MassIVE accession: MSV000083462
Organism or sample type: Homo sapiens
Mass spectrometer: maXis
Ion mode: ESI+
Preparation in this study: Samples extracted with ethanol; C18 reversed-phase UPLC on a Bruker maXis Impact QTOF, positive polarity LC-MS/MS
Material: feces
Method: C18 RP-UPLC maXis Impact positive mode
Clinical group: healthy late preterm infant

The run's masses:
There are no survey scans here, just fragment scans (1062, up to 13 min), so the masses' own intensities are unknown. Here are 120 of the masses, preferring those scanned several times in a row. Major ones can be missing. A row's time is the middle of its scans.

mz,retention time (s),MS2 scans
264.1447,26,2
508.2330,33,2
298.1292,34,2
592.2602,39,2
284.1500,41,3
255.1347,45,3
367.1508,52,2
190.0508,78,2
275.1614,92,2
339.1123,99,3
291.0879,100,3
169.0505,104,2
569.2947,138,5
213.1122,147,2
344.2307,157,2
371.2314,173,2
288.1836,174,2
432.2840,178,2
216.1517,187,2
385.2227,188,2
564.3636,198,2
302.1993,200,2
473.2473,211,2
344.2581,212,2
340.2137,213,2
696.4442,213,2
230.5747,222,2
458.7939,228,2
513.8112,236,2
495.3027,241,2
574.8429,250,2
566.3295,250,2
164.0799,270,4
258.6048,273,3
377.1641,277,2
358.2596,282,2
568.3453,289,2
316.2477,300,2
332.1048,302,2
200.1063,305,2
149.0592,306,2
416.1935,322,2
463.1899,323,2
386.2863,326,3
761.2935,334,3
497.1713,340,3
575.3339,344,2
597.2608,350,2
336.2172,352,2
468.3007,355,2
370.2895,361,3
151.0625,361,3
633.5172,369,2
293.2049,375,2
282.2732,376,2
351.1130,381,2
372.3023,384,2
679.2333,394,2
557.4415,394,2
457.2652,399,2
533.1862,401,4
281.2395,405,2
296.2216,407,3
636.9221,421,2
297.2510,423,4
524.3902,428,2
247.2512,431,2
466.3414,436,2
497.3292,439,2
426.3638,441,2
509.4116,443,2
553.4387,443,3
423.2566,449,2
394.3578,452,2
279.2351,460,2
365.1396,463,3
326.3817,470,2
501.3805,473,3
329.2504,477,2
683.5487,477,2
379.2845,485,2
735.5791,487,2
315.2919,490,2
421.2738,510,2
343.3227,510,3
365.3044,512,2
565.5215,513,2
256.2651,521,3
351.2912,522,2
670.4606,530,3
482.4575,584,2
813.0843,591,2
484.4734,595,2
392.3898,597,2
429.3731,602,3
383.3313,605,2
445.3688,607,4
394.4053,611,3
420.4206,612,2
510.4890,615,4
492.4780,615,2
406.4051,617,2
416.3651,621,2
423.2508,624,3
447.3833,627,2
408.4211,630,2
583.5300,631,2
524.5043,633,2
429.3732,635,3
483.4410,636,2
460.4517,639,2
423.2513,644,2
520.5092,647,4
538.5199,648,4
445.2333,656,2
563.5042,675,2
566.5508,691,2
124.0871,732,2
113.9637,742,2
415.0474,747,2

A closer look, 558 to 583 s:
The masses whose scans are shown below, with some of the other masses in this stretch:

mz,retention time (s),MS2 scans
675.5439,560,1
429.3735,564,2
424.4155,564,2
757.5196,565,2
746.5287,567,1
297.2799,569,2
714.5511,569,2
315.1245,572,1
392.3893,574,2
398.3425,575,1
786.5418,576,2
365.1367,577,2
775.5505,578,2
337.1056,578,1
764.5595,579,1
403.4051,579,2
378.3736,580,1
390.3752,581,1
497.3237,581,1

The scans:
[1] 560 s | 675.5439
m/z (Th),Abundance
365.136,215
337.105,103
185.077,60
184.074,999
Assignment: [M+H]+ of SM 32:1;O2, C37H75N2O6P (rule-based lipid annotation).

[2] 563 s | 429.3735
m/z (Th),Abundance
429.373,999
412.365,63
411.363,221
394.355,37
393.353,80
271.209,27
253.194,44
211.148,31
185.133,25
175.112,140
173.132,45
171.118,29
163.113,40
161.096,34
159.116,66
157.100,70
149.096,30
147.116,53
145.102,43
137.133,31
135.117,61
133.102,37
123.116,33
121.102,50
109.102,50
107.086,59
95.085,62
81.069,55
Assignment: Mass differences fit H2O to 411.363, 2 H2O to 393.353. [M+H]+ of C29H48O2; a weak lead is CCC(CCC(C)C1CCC2C3C(=O)C=C4CC(O)CCC4(C)C3CCC12C)C(C)C or something close to it. (p = 0.51).
Structure candidates for C29H48O2 [M+H]+, most likely first: CCC(CCC(C)C1CCC2C3C(=O)C=C4CC(O)CCC4(C)C3CCC12C)C(C)C, p=0.24; 6alpha-hydroxystigmast-4-en-3-one, CCC(CCC(C)C1CCC2C3CC(O)C4=CC(=O)CCC4(C)C3CCC12C)C(C)C, p=0.10; CCC(CCC(C)C1CCC2C3C(C=O)=C4CC(O)CCC4(C)C3CCC12C)C(C)C, p=0.05; something else, p=0.61

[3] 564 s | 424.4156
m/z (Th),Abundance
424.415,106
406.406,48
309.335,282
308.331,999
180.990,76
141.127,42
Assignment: Ranked ion formulas (unconfirmed): C27H54NO2+ 0.81. If right, neutral C27H53NO2, [M+H]+.

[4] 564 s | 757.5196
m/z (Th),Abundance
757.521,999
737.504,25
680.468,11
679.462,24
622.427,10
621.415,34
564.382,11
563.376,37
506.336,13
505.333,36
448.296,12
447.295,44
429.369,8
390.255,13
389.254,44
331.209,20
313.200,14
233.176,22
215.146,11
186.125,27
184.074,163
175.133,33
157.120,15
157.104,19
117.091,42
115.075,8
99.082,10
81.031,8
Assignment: Best ion formula, uncertain: C42H75N2NaO6P+. This ion alone may not settle the call. (p = 0.80)

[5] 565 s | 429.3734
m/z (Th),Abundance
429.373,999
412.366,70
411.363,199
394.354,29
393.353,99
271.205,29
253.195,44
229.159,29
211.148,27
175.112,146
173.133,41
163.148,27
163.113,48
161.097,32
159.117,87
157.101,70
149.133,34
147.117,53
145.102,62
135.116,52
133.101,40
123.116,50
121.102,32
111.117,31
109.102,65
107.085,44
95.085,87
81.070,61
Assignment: Mass differences fit H2O to 411.363, 2 H2O to 393.353. [M+H]+ of C29H48O2; a weak lead is CCC(CCC(C)C1CCC2C3C(=O)C=C4CC(O)CCC4(C)C3CCC12C)C(C)C or something close to it. (p = 0.51). Class: Steroids and steroid derivatives.
Structure candidates for C29H48O2 [M+H]+, most likely first: CCC(CCC(C)C1CCC2C3C(=O)C=C4CC(O)CCC4(C)C3CCC12C)C(C)C, p=0.24; 6alpha-hydroxystigmast-4-en-3-one, CCC(CCC(C)C1CCC2C3CC(O)C4=CC(=O)CCC4(C)C3CCC12C)C(C)C, p=0.10; CCC(CCC(C)C1CCC2C3C(C=O)=C4CC(O)CCC4(C)C3CCC12C)C(C)C, p=0.05; something else, p=0.61

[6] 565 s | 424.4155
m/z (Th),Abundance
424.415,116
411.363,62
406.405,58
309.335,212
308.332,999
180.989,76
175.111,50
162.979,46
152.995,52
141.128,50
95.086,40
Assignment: Ranked ion formulas (unconfirmed): C27H54NO2+ 0.82. If right, neutral C27H53NO2, [M+H]+.

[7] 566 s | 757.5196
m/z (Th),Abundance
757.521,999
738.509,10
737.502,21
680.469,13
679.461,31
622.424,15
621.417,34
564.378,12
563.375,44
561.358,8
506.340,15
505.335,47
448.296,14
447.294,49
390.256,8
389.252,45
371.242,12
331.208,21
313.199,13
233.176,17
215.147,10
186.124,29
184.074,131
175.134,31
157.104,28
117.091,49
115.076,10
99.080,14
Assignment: Best ion formula, uncertain: C42H75N2NaO6P+. This ion alone may not settle the call. (p = 0.81)

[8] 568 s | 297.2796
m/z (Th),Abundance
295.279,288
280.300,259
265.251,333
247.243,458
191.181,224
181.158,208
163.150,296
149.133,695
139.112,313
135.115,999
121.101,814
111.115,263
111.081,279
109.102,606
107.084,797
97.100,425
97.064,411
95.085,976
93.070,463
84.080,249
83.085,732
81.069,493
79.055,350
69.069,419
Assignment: Mass differences fit CH4O to 265.251. Fragments with one fitting formula: 97.100 C7H13+, 84.080 C5H10N+, 83.085 C6H11+, 69.069 C5H9+. Possible markers: 84.080 (lysine or pipecolate immonium).

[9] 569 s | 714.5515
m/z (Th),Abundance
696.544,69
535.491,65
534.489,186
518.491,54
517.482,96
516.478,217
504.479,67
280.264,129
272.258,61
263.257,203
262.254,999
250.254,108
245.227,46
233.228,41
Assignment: Mass differences fit C6H12O6 to 534.489. A weak lead: HexCer 34:2;O3, C40H75NO9, [M+H]+. (p = 0.53)

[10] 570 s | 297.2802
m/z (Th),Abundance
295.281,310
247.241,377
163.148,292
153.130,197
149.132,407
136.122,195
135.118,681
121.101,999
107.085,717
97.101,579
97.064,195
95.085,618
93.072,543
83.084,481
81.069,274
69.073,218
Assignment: A weak lead: FA 18:1 methyl ester, C19H36O2, [M+H]+. (p = 0.69)

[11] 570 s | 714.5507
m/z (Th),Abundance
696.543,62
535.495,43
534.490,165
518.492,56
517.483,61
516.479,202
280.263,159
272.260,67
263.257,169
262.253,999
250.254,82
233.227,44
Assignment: Mass differences fit C6H12O6 to 534.490. A weak lead: HexCer 34:2;O3, C40H75NO9, [M+H]+. (p = 0.53)

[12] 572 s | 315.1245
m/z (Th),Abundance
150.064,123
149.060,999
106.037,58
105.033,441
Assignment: Peaks explained: 149.060 C9H9O2+, 105.033 C7H5O+. [M+H]+ of C18H18O5; probably Diethylene glycol dibenzoate, O=C(OCCOCCOC(=O)c1ccccc1)c1ccccc1 or a near isomer. (p = 0.89).
Structure candidates for C18H18O5 [M+H]+, most likely first: Diethylene glycol dibenzoate, O=C(OCCOCCOC(=O)c1ccccc1)c1ccccc1, p=0.42; something else, p=0.58

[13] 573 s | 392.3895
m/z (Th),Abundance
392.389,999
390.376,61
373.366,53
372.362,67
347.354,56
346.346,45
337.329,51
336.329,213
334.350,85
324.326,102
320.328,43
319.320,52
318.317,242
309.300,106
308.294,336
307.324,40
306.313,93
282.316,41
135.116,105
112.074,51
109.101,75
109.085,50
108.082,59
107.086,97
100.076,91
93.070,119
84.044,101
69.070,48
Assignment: Mass differences fit C2H6O to 346.346, C4H8 to 336.329, C5H8 to 324.326. Fragments with one fitting formula: 108.082 C7H10N+, 107.086 C8H11+, 69.070 C5H9+. Ranked ion formulas (unconfirmed): C26H50NO+ 0.75. If right, neutral C26H49NO, [M+H]+.

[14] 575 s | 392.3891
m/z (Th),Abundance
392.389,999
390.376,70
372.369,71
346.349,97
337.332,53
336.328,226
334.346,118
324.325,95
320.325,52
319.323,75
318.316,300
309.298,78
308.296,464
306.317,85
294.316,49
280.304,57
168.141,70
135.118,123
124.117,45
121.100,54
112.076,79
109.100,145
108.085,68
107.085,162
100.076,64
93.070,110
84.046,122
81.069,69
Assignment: Formula C26H49NO ([M+H]+), rings plus double bonds: 3. No structure assigned.

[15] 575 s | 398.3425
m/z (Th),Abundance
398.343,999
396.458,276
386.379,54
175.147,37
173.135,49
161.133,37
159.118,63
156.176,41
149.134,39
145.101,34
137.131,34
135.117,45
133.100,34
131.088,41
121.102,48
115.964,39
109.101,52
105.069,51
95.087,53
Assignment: Fragments with one fitting formula: 156.176 C10H22N+, 149.134 C11H17+, 95.087 C7H11+.

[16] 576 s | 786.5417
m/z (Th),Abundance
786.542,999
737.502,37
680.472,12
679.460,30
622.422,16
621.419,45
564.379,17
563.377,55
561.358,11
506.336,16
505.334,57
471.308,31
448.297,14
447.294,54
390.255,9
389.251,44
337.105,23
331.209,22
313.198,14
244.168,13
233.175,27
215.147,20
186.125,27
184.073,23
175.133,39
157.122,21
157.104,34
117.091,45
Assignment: Best ion formula, uncertain: C44H78NNaO7P+. This ion alone may not settle the call.

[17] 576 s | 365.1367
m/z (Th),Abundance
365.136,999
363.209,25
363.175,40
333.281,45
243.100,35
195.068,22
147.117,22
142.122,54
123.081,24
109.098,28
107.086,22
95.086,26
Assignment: Best ion formula, uncertain: C20H22NaO5+. A better scan would help confirm this. (p = 0.77)

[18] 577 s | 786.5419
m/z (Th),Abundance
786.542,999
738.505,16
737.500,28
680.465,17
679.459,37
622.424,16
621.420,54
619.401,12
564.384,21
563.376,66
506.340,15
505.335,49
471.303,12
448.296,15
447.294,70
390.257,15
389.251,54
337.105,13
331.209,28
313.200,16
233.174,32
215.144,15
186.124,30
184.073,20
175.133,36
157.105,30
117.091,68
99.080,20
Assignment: Probably PC O-36:6, C44H78NO7P, as [M+Na]+. This ion alone may not settle the call. (p = 0.75)

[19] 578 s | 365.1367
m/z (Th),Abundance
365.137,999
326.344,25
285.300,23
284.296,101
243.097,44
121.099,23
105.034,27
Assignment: Best ion formula, uncertain: C20H22NaO5+. A better scan would help confirm this.

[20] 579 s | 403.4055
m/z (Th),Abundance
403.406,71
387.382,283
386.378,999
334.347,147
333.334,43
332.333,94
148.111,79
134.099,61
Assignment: Mass differences fit NH3 to 386.378. Ranked ion formulas (unconfirmed): C27H51N2+ 0.91. If right, neutral C27H50N2, [M+H]+.

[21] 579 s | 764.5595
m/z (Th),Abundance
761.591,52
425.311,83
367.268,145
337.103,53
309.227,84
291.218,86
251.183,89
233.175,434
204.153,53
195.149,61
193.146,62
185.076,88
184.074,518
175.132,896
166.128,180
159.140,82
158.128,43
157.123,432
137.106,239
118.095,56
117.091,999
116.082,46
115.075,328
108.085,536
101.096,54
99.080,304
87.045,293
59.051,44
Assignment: Comes out with scan 18, and together they fit one molecule, C44H78NO7P, as [M+Na]+ there and [M+H]+ here. Fragments: 184.074 C5H15NO4P+, 175.132 C9H19O3+, 117.091 C6H13O2+. ether phosphatidylcholine; PC O-36:6; C44H78NO7P; [M+H]+.

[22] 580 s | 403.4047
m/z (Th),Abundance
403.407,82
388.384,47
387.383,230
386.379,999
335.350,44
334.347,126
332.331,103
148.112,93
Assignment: Mass differences fit NH3 to 386.379. Ranked ion formulas (unconfirmed): C27H51N2+ 0.87. If right, neutral C27H50N2, [M+H]+. Under C27H51N2+: assigned product ions: 386.379 C27H48N+, 334.347 C23H44N+, 332.331 C23H42N+.

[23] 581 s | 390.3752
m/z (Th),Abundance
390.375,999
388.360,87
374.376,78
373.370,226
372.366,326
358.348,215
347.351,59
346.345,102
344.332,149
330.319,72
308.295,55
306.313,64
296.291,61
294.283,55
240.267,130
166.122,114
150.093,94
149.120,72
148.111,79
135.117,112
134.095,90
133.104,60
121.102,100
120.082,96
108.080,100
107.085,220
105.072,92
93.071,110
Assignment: Best ion formula, uncertain: C26H48NO+. (p = 0.80)

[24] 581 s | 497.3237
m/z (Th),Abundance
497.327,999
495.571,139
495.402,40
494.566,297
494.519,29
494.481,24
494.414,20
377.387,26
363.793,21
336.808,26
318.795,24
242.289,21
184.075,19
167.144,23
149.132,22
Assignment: The ion is C29H46NaO5+. This ion alone may not settle the call.

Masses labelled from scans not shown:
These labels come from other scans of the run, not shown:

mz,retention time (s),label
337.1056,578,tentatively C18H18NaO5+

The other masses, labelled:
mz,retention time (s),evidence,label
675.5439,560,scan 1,"SM 32:1;O2, C37H75N2O6P [M+H]+"
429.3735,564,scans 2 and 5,"tentatively CCC(CCC(C)C1CCC2C3C(=O)C=C4CC(O)CCC4(C)C3CCC12C)C(C)C or an isomer, C29H48O2 [M+H]+"
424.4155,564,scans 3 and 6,unknown
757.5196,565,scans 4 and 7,tentatively C42H75N2NaO6P+
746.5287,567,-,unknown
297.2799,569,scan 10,"tentatively FA 18:1 methyl ester, C19H36O2 [M+H]+"
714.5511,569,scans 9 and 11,"tentatively HexCer 34:2;O3, C40H75NO9 [M+H]+"
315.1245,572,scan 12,"likely Diethylene glycol dibenzoate or an isomer, C18H18O5 [M+H]+, usually a lab contaminant"
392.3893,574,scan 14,probably C26H49NO [M+H]+
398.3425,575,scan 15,unknown
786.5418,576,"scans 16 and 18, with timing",probably [M+Na]+ of the molecule that gives 764.5595 (PC O-36:6)
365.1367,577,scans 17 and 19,tentatively C20H22NaO5+
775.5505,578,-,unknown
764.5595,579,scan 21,"PC O-36:6, C44H78NO7P [M+H]+"
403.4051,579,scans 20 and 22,unknown
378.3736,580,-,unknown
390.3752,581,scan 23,tentatively C26H48NO+
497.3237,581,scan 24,probably C29H46NaO5+

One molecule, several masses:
- At 579 s, 2 masses probably come from one molecule, PC O-36:6 (C44H78NO7P): 764.5595 [M+H]+ and 786.5418 [M+Na]+.